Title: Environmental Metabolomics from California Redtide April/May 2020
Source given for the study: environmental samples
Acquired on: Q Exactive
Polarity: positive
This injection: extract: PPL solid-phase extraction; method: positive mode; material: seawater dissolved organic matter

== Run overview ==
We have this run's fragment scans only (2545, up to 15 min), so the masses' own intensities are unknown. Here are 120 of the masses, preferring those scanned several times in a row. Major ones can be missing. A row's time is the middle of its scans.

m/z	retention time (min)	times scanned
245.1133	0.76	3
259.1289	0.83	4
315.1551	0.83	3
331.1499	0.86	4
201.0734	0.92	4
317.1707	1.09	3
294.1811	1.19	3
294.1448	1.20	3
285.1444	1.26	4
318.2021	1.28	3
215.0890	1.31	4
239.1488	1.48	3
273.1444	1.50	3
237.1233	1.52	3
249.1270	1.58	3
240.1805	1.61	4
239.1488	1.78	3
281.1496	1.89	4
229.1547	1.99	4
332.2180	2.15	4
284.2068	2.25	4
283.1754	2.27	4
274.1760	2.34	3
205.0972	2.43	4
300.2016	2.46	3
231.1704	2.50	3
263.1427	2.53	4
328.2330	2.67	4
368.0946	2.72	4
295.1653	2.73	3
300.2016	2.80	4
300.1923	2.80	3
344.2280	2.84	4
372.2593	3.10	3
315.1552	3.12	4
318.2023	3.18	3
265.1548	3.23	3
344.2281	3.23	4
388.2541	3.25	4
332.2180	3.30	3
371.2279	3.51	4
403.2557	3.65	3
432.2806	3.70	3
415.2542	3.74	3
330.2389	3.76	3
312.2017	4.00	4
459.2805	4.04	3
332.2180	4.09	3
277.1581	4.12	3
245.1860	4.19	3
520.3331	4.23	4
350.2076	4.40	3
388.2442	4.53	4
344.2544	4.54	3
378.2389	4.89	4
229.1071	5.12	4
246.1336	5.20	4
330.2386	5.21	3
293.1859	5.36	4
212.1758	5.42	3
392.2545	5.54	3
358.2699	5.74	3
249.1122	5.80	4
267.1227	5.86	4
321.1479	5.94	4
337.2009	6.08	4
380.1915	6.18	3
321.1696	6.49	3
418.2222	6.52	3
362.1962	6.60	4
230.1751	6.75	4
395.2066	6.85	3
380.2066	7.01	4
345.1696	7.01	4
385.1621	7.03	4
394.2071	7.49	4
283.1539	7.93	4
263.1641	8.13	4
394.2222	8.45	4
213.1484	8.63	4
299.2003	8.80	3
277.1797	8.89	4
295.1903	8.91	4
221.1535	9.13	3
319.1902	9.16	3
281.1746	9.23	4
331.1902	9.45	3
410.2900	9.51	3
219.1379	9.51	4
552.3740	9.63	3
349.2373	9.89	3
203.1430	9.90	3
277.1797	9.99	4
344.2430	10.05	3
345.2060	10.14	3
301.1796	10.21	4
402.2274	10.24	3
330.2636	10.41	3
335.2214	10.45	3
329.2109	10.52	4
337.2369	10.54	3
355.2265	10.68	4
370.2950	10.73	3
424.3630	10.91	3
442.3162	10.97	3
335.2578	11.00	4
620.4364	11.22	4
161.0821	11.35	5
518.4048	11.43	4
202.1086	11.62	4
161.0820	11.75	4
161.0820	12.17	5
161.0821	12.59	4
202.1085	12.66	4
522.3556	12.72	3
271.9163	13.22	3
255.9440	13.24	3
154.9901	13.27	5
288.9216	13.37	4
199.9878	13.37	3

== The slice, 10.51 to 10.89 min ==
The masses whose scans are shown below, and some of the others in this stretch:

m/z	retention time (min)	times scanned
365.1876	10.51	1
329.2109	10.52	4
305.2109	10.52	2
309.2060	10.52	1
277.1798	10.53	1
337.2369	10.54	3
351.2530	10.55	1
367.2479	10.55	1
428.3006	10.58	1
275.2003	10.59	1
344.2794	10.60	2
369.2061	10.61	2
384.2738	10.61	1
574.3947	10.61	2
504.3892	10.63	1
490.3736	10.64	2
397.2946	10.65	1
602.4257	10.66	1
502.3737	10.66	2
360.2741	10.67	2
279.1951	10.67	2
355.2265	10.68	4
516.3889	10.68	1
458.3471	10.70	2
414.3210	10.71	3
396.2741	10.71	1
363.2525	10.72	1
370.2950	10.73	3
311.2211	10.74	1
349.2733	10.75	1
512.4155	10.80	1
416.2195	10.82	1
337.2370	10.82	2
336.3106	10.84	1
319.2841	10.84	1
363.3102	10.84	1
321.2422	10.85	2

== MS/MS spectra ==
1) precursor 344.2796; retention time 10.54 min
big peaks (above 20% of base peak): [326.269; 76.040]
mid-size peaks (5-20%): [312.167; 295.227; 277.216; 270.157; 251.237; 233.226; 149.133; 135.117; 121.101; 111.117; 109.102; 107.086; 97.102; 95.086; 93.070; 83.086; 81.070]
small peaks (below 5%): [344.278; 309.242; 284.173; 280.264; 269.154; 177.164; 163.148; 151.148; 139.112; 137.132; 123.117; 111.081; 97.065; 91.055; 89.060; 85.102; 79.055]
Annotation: The ion is C19H38NO4+. Class: Carboxylic acids and derivatives.
Fragment ions:
  76.040: C2H6NO2+
  79.055: C6H7+
  81.070: C6H9+
  83.086: C6H11+
  93.070: C7H9+
  95.086: C7H11+
  97.065: C6H9O+
  97.102: C7H13+
  107.086: C8H11+
  109.102: C8H13+
  111.117: C8H15+
  123.117: C9H15+
  135.117: C10H15+
  149.133: C11H17+
  163.148: C12H19+
  233.226: C17H29+
  251.237: C17H31O+ (C2H7NO3 lost)
  277.216: C18H29O2+
  295.227: C18H31O3+
  326.269: C19H36NO3+ (H2O lost)
  344.278: C19H38NO4+ (precursor)

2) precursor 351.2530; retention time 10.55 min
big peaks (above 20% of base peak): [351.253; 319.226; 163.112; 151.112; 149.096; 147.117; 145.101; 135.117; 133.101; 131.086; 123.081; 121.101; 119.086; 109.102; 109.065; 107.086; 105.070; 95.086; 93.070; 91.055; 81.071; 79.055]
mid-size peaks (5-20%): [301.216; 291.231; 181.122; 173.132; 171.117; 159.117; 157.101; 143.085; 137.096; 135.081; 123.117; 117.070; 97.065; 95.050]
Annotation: Likely formula C21H34O4 ([M+H]+, ion C21H35O4+).
Fragment ions:
  79.055: C6H7+
  81.071: C6H9+
  91.055: C7H7+
  93.070: C7H9+
  95.050: C6H7O+
  95.086: C7H11+
  97.065: C6H9O+
  105.070: C8H9+
  107.086: C8H11+
  109.065: C7H9O+
  109.102: C8H13+
  117.070: C9H9+
  119.086: C9H11+
  123.117: C9H15+
  135.117: C10H15+
  137.096: C9H13O+
  143.085: C11H11+
  147.117: C11H15+
  149.096: C10H13O+
  151.112: C10H15O+
  157.101: C12H13+
  159.117: C12H15+ (C9H20O4 lost)
  163.112: C11H15O+ (C10H20O3 lost)
  171.117: C13H15+
  173.132: C13H17+ (C8H18O4 lost)
  181.122: C11H17O2+ (C10H18O2 lost)
  291.231: C19H31O2+ (C2H4O2 lost)
  301.216: C20H29O2+
  319.226: C20H31O3+ (CH4O lost)
  351.253: C21H35O4+ (precursor)

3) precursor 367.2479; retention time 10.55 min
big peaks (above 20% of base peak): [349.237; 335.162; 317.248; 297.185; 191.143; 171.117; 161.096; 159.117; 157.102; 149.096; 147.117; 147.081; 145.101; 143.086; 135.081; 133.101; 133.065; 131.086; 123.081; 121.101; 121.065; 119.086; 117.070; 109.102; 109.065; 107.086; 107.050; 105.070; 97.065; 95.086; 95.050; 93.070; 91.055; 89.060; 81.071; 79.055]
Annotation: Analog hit: methyl (2E,4E,8E)-7,13-dihydroxy-4,8,12-trimethyltetradeca-2,4,8-trienoate | COC(=O)C=CC(C)=CCC(O)C(C)=CCCC(C)C(C)O | [M+H]+ | delta +56.0262 | +C3H4O. So [M+H]+ of C21H34O5. The formula is firmer than the structure.
Fragment ions:
  79.055: C6H7+
  81.071: C6H9+
  91.055: C7H7+
  93.070: C7H9+
  95.050: C6H7O+
  95.086: C7H11+
  97.065: C6H9O+
  105.070: C8H9+
  107.050: C7H7O+
  107.086: C8H11+
  109.065: C7H9O+
  109.102: C8H13+
  117.070: C9H9+
  119.086: C9H11+
  121.065: C8H9O+
  143.086: C11H11+
  147.081: C10H11O+
  147.117: C11H15+
  149.096: C10H13O+
  157.102: C12H13+
  159.117: C12H15+
  161.096: C11H13O+
  171.117: C13H15+
  191.143: C13H19O+ (C8H16O4 lost)

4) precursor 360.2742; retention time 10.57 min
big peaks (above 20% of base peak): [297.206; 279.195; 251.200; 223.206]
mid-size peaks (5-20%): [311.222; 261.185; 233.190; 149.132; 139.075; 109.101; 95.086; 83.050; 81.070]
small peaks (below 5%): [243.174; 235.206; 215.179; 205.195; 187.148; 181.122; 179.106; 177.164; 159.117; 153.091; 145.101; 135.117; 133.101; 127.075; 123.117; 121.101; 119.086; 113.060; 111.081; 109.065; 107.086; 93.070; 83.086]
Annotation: Likely formula C19H34O5 ([M+NH4]+, ion C19H38NO5+).
Fragment ions:
  81.070: C6H9+
  83.050: C5H7O+
  95.086: C7H11+
  109.065: C7H9O+
  109.101: C8H13+
  123.117: C9H15+
  135.117: C10H15+
  139.075: C8H11O2+
  149.132: C11H17+
  223.206: C15H27O+ (C4H11NO4 lost)
  233.190: C16H25O+
  251.200: C16H27O2+
  261.185: C17H25O2+
  279.195: C17H27O3+
  297.206: C17H29O4+
  311.222: C18H31O4+

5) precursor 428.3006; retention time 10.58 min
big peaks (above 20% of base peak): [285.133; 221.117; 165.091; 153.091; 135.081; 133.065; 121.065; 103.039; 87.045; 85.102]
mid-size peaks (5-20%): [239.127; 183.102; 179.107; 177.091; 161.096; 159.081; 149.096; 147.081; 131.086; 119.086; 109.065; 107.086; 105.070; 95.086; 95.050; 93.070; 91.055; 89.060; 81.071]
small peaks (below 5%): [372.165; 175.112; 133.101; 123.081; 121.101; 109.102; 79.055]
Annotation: [M+NH4]+ of C23H38O6; a weak lead is 2-[2-[2-[2-(4-nonylphenoxy)ethoxy]ethoxy]ethoxy]acetic acid, CCCCCCCCCc1ccc(OCCOCCOCCOCC(=O)O)cc1 or something close to it.
Fragment ions:
  81.071: C6H9+
  85.102: C6H13+
  87.045: C4H7O2+
  91.055: C7H7+
  93.070: C7H9+
  95.050: C6H7O+
  95.086: C7H11+
  103.039: C4H7O3+
  105.070: C8H9+
  107.086: C8H11+
  109.065: C7H9O+
  109.102: C8H13+
  119.086: C9H11+
  121.065: C8H9O+
  133.065: C9H9O+
  147.081: C10H11O+
  149.096: C10H13O+
  153.091: C9H13O2+
  159.081: C11H11O+
  161.096: C11H13O+
  165.091: C10H13O2+
  175.112: C12H15O+
  177.091: C11H13O2+
  179.107: C11H15O2+
  183.102: C10H15O3+
  221.117: C13H17O3+
  239.127: C13H19O4+ (C10H23NO2 lost)
  285.133: C14H21O6+ (C9H21N lost)
Possible structures for C23H38O6 [M+NH4]+ (probability):
  2-[2-[2-[2-(4-nonylphenoxy)ethoxy]ethoxy]ethoxy]acetic acid, CCCCCCCCCc1ccc(OCCOCCOCCOCC(=O)O)cc1 (13%)
  CCC(C)CCC(CC)c1ccc(OCCOCCOCCOCC(=O)O)cc1 (4%)
  something else (83%)

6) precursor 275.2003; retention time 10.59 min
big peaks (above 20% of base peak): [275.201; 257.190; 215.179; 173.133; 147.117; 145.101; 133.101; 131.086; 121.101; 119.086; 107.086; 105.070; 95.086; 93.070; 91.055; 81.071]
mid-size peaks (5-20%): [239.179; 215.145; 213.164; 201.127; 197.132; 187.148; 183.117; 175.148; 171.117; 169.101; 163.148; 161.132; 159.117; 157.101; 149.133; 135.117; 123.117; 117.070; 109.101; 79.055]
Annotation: The ion is C18H27O2+.
Fragment ions:
  79.055: C6H7+ (C12H20O2 lost)
  81.071: C6H9+ (C12H18O2 lost)
  91.055: C7H7+ (C11H20O2 lost)
  93.070: C7H9+ (C11H18O2 lost)
  95.086: C7H11+ (C11H16O2 lost)
  105.070: C8H9+ (C10H18O2 lost)
  107.086: C8H11+ (C10H16O2 lost)
  109.101: C8H13+ (C10H14O2 lost)
  117.070: C9H9+ (C9H18O2 lost)
  119.086: C9H11+ (C9H16O2 lost)
  123.117: C9H15+ (C9H12O2 lost)
  135.117: C10H15+ (C8H12O2 lost)
  147.117: C11H15+ (C7H12O2 lost)
  149.133: C11H17+ (C7H10O2 lost)
  157.101: C12H13+ (C6H14O2 lost)
  159.117: C12H15+ (C6H12O2 lost)
  161.132: C12H17+ (C6H10O2 lost)
  163.148: C12H19+ (C6H8O2 lost)
  171.117: C13H15+ (C5H12O2 lost)
  173.133: C13H17+ (C5H10O2 lost)
  175.148: C13H19+ (C5H8O2 lost)
  187.148: C14H19+ (C4H8O2 lost)
  197.132: C15H17+
  201.127: C14H17O+ (C4H10O lost)
  213.164: C16H21+ (C2H6O2 lost)
  215.179: C16H23+ (C2H4O2 lost)
  239.179: C18H23+ (2 H2O lost)
  257.190: C18H25O+ (H2O lost)
  275.201: C18H27O2+ (precursor)

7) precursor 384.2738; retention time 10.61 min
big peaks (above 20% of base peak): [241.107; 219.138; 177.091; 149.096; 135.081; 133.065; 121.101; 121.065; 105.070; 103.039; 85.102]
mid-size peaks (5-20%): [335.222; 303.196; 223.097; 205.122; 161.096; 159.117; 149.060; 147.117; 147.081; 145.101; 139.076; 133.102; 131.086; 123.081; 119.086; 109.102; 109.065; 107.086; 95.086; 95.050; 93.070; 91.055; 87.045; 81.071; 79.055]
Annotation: Appears at about the same time as scan 3, and together they fit one molecule, C21H34O5, as [M+H]+ there and [M+NH4]+ here. That would make the ion C21H38NO5+.
Fragment ions:
  79.055: C6H7+
  81.071: C6H9+
  85.102: C6H13+
  87.045: C4H7O2+
  91.055: C7H7+
  93.070: C7H9+
  95.050: C6H7O+
  95.086: C7H11+
  103.039: C4H7O3+
  105.070: C8H9+
  107.086: C8H11+
  109.065: C7H9O+
  109.102: C8H13+
  119.086: C9H11+
  121.065: C8H9O+
  133.065: C9H9O+
  139.076: C8H11O2+
  147.081: C10H11O+
  147.117: C11H15+
  149.060: C9H9O2+
  149.096: C10H13O+
  159.117: C12H15+
  161.096: C11H13O+
  177.091: C11H13O2+
  205.122: C13H17O2+
  241.107: C12H17O5+ (C9H21N lost)
  303.196: C19H27O3+
  335.222: C20H31O4+

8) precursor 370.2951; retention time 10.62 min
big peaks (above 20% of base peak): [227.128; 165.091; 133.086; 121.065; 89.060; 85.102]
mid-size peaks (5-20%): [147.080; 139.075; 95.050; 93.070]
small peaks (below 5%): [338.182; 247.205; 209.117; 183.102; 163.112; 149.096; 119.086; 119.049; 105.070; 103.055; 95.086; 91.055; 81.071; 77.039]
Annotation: Likely formula C21H36O4 ([M+NH4]+, ion C21H40NO4+). Class: Phenol ethers.
Fragment ions:
  85.102: C6H13+
  93.070: C7H9+
  95.050: C6H7O+
  121.065: C8H9O+
  139.075: C8H11O2+
  147.080: C10H11O+
  165.091: C10H13O2+
  227.128: C12H19O4+ (C9H21N lost)
Possible structures for C21H36O4 [M+NH4]+ (probability):
  CCCCCCC(C)(C)c1ccc(OCCOCCOCCO)cc1 (29%)
  something else (71%)

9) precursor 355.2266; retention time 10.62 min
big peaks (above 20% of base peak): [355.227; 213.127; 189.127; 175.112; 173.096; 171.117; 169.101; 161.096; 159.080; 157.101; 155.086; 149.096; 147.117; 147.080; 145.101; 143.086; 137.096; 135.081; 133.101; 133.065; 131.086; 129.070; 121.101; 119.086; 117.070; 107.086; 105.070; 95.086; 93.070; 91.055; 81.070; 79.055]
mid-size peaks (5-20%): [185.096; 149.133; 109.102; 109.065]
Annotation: The ion is C23H31O3+.
Fragment ions:
  79.055: C6H7+
  81.070: C6H9+
  91.055: C7H7+
  93.070: C7H9+
  95.086: C7H11+
  105.070: C8H9+
  107.086: C8H11+
  109.065: C7H9O+
  109.102: C8H13+
  117.070: C9H9+
  119.086: C9H11+
  129.070: C10H9+
  133.065: C9H9O+
  137.096: C9H13O+
  143.086: C11H11+
  147.080: C10H11O+
  147.117: C11H15+
  149.096: C10H13O+
  149.133: C11H17+
  155.086: C12H11+
  157.101: C12H13+ (C11H18O3 lost)
  159.080: C11H11O+ (C12H20O2 lost)
  161.096: C11H13O+ (C12H18O2 lost)
  169.101: C13H13+ (C10H18O3 lost)
  171.117: C13H15+ (C10H16O3 lost)
  173.096: C12H13O+ (C11H18O2 lost)
  175.112: C12H15O+ (C11H16O2 lost)
  185.096: C13H13O+ (C10H18O2 lost)
  189.127: C13H17O+ (C10H14O2 lost)
  213.127: C15H17O+ (C8H14O2 lost)
  355.227: C23H31O3+ (precursor)

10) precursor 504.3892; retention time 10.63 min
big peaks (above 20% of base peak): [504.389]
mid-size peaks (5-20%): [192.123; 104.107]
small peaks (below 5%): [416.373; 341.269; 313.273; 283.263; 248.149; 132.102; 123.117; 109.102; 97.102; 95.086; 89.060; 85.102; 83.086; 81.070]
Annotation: The ion is best explained as C27H54NO7+.
Fragment ions:
  81.070: C6H9+
  83.086: C6H11+
  85.102: C6H13+
  95.086: C7H11+
  97.102: C7H13+
  109.102: C8H13+
  123.117: C9H15+
  192.123: C8H18NO4+
  248.149: C11H22NO5+
  283.263: C18H35O2+
  313.273: C19H37O3+ (C8H17NO4 lost)
  341.269: C20H37O4+ (C7H17NO3 lost)
  416.373: C24H50NO4+ (C3H4O3 lost)
  504.389: C27H54NO7+ (precursor)

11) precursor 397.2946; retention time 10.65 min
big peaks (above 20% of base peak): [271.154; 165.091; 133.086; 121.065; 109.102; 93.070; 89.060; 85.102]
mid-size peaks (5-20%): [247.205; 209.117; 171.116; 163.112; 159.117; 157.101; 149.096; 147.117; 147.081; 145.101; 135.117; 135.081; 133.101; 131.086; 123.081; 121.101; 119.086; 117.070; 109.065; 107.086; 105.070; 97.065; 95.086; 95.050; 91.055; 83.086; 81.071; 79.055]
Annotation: Likely formula C23H40O5 ([M+H]+, ion C23H41O5+).
Fragment ions:
  79.055: C6H7+
  81.071: C6H9+
  83.086: C6H11+
  85.102: C6H13+
  91.055: C7H7+
  93.070: C7H9+
  95.050: C6H7O+
  95.086: C7H11+
  97.065: C6H9O+
  105.070: C8H9+
  107.086: C8H11+
  109.065: C7H9O+
  109.102: C8H13+
  117.070: C9H9+
  119.086: C9H11+
  121.065: C8H9O+
  135.117: C10H15+
  147.081: C10H11O+
  147.117: C11H15+
  149.096: C10H13O+
  157.101: C12H13+
  159.117: C12H15+
  163.112: C11H15O+
  165.091: C10H13O2+
  171.116: C13H15+
  209.117: C12H17O3+ (C11H24O2 lost)
  247.205: C17H27O+ (C6H14O4 lost)
  271.154: C14H23O5+ (C9H18 lost)
Possible structures for C23H40O5 [M+H]+ (probability):
  CCCCCCC(C)(C)c1ccc(OCCOCCOCCOCCO)cc1 (25%)
  nonoxynol 4, CCCCCCCCCc1ccc(OCCOCCOCCOCCO)cc1 (19%)
  something else (56%)

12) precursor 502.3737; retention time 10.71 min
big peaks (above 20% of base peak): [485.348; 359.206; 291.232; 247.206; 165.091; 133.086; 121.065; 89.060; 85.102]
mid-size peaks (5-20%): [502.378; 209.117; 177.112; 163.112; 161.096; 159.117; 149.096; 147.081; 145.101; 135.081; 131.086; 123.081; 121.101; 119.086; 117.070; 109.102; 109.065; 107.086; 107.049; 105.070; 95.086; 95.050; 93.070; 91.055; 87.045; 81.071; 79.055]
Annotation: The ion is C27H52NO7+. Class: Benzene and substituted derivatives.
Fragment ions:
  79.055: C6H7+
  81.071: C6H9+
  85.102: C6H13+
  87.045: C4H7O2+
  91.055: C7H7+
  93.070: C7H9+
  95.050: C6H7O+
  95.086: C7H11+
  105.070: C8H9+
  107.049: C7H7O+
  107.086: C8H11+
  109.065: C7H9O+
  109.102: C8H13+
  117.070: C9H9+
  119.086: C9H11+
  121.065: C8H9O+
  147.081: C10H11O+
  149.096: C10H13O+
  159.117: C12H15+
  161.096: C11H13O+
  163.112: C11H15O+
  165.091: C10H13O2+
  209.117: C12H17O3+
  247.206: C17H27O+
  359.206: C18H31O7+ (C9H21N lost)
  485.348: C27H49O7+ (NH3 lost)
  502.378: C27H52NO7+ (precursor)

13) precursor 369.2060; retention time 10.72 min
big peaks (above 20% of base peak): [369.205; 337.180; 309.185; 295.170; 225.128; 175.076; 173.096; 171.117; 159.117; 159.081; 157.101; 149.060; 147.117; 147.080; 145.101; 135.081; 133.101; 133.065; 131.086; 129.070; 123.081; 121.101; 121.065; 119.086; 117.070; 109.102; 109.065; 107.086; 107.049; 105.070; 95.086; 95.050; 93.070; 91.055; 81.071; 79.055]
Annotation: The ion is C23H29O4+.
Fragment ions:
  79.055: C6H7+
  81.071: C6H9+
  91.055: C7H7+
  93.070: C7H9+
  95.050: C6H7O+
  95.086: C7H11+
  105.070: C8H9+
  107.049: C7H7O+
  107.086: C8H11+
  109.065: C7H9O+
  109.102: C8H13+
  117.070: C9H9+
  119.086: C9H11+
  121.065: C8H9O+
  129.070: C10H9+
  133.065: C9H9O+
  147.080: C10H11O+
  147.117: C11H15+
  149.060: C9H9O2+
  157.101: C12H13+
  159.081: C11H11O+
  159.117: C12H15+
  171.117: C13H15+ (C10H14O4 lost)
  173.096: C12H13O+ (C11H16O3 lost)
  175.076: C11H11O2+ (C12H18O2 lost)
  225.128: C16H17O+ (C7H12O3 lost)
  295.170: C20H23O2+ (C3H6O2 lost)
  309.185: C21H25O2+ (C2H4O2 lost)
  337.180: C22H25O3+ (CH4O lost)
  369.205: C23H29O4+ (precursor)

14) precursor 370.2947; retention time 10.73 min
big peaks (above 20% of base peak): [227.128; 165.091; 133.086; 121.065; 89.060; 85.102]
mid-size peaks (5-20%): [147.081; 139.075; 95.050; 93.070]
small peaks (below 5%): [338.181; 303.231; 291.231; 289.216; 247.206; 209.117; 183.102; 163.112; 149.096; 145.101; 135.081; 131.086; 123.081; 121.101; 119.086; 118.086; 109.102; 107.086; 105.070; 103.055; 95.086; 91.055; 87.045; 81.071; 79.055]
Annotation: Likely formula C21H36O4 ([M+NH4]+, ion C21H40NO4+). Class: Phenol ethers.
Fragment ions:
  85.102: C6H13+
  93.070: C7H9+
  95.050: C6H7O+
  121.065: C8H9O+
  139.075: C8H11O2+
  147.081: C10H11O+
  165.091: C10H13O2+
  227.128: C12H19O4+ (C9H21N lost)
Possible structures for C21H36O4 [M+NH4]+ (probability):
  CCCCCCC(C)(C)c1ccc(OCCOCCOCCO)cc1 (29%)
  something else (71%)

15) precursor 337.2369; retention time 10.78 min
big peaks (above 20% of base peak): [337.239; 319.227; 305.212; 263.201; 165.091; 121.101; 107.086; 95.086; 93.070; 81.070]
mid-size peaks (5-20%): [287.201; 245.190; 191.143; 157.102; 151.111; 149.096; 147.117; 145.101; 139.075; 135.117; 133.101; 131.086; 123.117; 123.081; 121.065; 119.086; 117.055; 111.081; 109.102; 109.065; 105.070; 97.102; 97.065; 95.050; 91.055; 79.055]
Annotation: The ion is C20H33O4+.
Fragment ions:
  79.055: C6H7+
  81.070: C6H9+
  91.055: C7H7+
  93.070: C7H9+
  95.050: C6H7O+
  95.086: C7H11+
  97.065: C6H9O+
  97.102: C7H13+
  105.070: C8H9+
  107.086: C8H11+
  109.065: C7H9O+
  109.102: C8H13+
  111.081: C7H11O+
  117.055: C5H9O3+
  119.086: C9H11+
  121.065: C8H9O+
  123.117: C9H15+
  135.117: C10H15+
  139.075: C8H11O2+ (C12H22O2 lost)
  147.117: C11H15+ (C9H18O4 lost)
  149.096: C10H13O+ (C10H20O3 lost)
  151.111: C10H15O+ (C10H18O3 lost)
  157.102: C12H13+
  165.091: C10H13O2+ (C10H20O2 lost)
  191.143: C13H19O+ (C7H14O3 lost)
  245.190: C17H25O+ (C3H8O3 lost)
  263.201: C17H27O2+ (C3H6O2 lost)
  287.201: C19H27O2+
  305.212: C19H29O3+ (CH4O lost)
  319.227: C20H31O3+ (H2O lost)
  337.239: C20H33O4+ (precursor)

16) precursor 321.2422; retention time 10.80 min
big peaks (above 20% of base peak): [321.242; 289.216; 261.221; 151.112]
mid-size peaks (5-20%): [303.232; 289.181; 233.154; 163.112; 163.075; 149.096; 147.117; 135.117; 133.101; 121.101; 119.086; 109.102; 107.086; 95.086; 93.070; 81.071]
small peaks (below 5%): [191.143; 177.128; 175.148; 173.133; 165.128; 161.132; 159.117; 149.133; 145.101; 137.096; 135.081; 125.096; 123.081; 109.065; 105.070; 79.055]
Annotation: The ion is C20H33O3+.
Fragment ions:
  79.055: C6H7+
  81.071: C6H9+
  93.070: C7H9+
  95.086: C7H11+
  105.070: C8H9+
  107.086: C8H11+
  109.065: C7H9O+
  109.102: C8H13+
  119.086: C9H11+
  125.096: C8H13O+ (C12H20O2 lost)
  135.117: C10H15+ (C10H18O3 lost)
  137.096: C9H13O+ (C11H20O2 lost)
  147.117: C11H15+ (C9H18O3 lost)
  149.096: C10H13O+ (C10H20O2 lost)
  151.112: C10H15O+ (C10H18O2 lost)
  159.117: C12H15+ (C8H18O3 lost)
  161.132: C12H17+ (C8H16O3 lost)
  163.075: C10H11O2+ (C10H22O lost)
  163.112: C11H15O+ (C9H18O2 lost)
  165.128: C11H17O+ (C9H16O2 lost)
  175.148: C13H19+ (C7H14O3 lost)
  233.154: C15H21O2+ (C5H12O lost)
  261.221: C18H29O+ (C2H4O2 lost)
  289.216: C19H29O2+ (CH4O lost)
  303.232: C20H31O2+ (H2O lost)
  321.242: C20H33O3+ (precursor)

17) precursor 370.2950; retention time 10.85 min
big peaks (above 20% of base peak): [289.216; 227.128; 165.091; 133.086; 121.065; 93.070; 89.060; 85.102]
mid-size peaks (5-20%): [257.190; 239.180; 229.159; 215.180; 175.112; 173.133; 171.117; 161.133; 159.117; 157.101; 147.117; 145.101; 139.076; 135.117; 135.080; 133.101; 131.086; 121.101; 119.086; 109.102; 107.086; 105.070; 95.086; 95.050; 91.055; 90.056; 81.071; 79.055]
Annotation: The ion is C21H40NO4+.
Fragment ions:
  79.055: C6H7+
  81.071: C6H9+
  85.102: C6H13+
  91.055: C7H7+
  93.070: C7H9+
  95.050: C6H7O+
  95.086: C7H11+
  105.070: C8H9+
  107.086: C8H11+
  109.102: C8H13+
  119.086: C9H11+
  121.065: C8H9O+
  135.117: C10H15+
  139.076: C8H11O2+
  147.117: C11H15+
  157.101: C12H13+
  159.117: C12H15+
  161.133: C12H17+
  165.091: C10H13O2+
  171.117: C13H15+
  173.133: C13H17+
  175.112: C12H15O+
  227.128: C12H19O4+ (C9H21N lost)
  239.180: C18H23+
  257.190: C18H25O+
  289.216: C19H29O2+

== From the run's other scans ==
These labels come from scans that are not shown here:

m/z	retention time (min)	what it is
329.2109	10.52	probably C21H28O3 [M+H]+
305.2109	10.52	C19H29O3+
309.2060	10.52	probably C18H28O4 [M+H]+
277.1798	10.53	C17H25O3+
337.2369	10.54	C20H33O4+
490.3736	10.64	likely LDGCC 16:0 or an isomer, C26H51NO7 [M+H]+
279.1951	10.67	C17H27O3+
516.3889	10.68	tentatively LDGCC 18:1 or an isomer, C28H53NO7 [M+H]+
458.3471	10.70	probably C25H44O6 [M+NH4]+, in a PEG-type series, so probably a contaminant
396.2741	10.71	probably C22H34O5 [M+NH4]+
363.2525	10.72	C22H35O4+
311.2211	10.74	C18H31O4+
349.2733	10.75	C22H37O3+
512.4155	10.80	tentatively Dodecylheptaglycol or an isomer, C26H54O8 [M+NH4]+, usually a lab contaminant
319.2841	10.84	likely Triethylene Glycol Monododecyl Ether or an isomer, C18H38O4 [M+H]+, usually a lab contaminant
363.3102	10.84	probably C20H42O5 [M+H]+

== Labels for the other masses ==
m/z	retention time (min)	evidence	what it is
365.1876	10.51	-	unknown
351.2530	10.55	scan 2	probably C21H34O4 [M+H]+
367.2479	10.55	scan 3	probably C21H34O5 [M+H]+
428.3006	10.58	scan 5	tentatively 2-[2-[2-[2-(4-nonylphenoxy)ethoxy]ethoxy]ethoxy]acetic acid or an isomer, C23H38O6 [M+NH4]+, usually a lab contaminant
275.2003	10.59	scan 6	C18H27O2+
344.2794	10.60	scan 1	C19H38NO4+
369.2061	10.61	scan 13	C23H29O4+
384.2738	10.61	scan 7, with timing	probably [M+NH4]+ of the molecule that gives 367.2479 (C21H34O5)
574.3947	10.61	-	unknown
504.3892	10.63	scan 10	C27H54NO7+
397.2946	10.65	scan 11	probably C23H40O5 [M+H]+
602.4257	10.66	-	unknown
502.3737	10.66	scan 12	C27H52NO7+, in a PEG-type series, so probably a contaminant
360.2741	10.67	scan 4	probably C19H34O5 [M+NH4]+
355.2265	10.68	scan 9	C23H31O3+
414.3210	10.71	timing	probably [M+NH4]+ of the molecule that gives 397.2946 (C23H40O5)
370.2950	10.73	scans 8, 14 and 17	probably C21H36O4 [M+NH4]+, in a PEG-type series, so probably a contaminant
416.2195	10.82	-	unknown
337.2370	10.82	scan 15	C20H33O4+
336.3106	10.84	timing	probably [M+NH4]+ of the molecule that gives 319.2841 (likely Triethylene Glycol Monododecyl Ether or an isomer), usually a lab contaminant
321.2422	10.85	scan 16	C20H33O3+

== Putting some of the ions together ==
- At 10.55 min, 2 masses probably come from one molecule, C21H34O5: 367.2479 [M+H]+ and 384.2738 [M+NH4]+.
- At 10.65 min, 2 masses probably come from one molecule, C23H40O5: 397.2946 [M+H]+ and 414.3210 [M+NH4]+.
- At 10.84 min, 2 masses probably come from one molecule, likely Triethylene Glycol Monododecyl Ether or an isomer (C18H38O4), usually a lab contaminant: 319.2841 [M+H]+ and 336.3106 [M+NH4]+.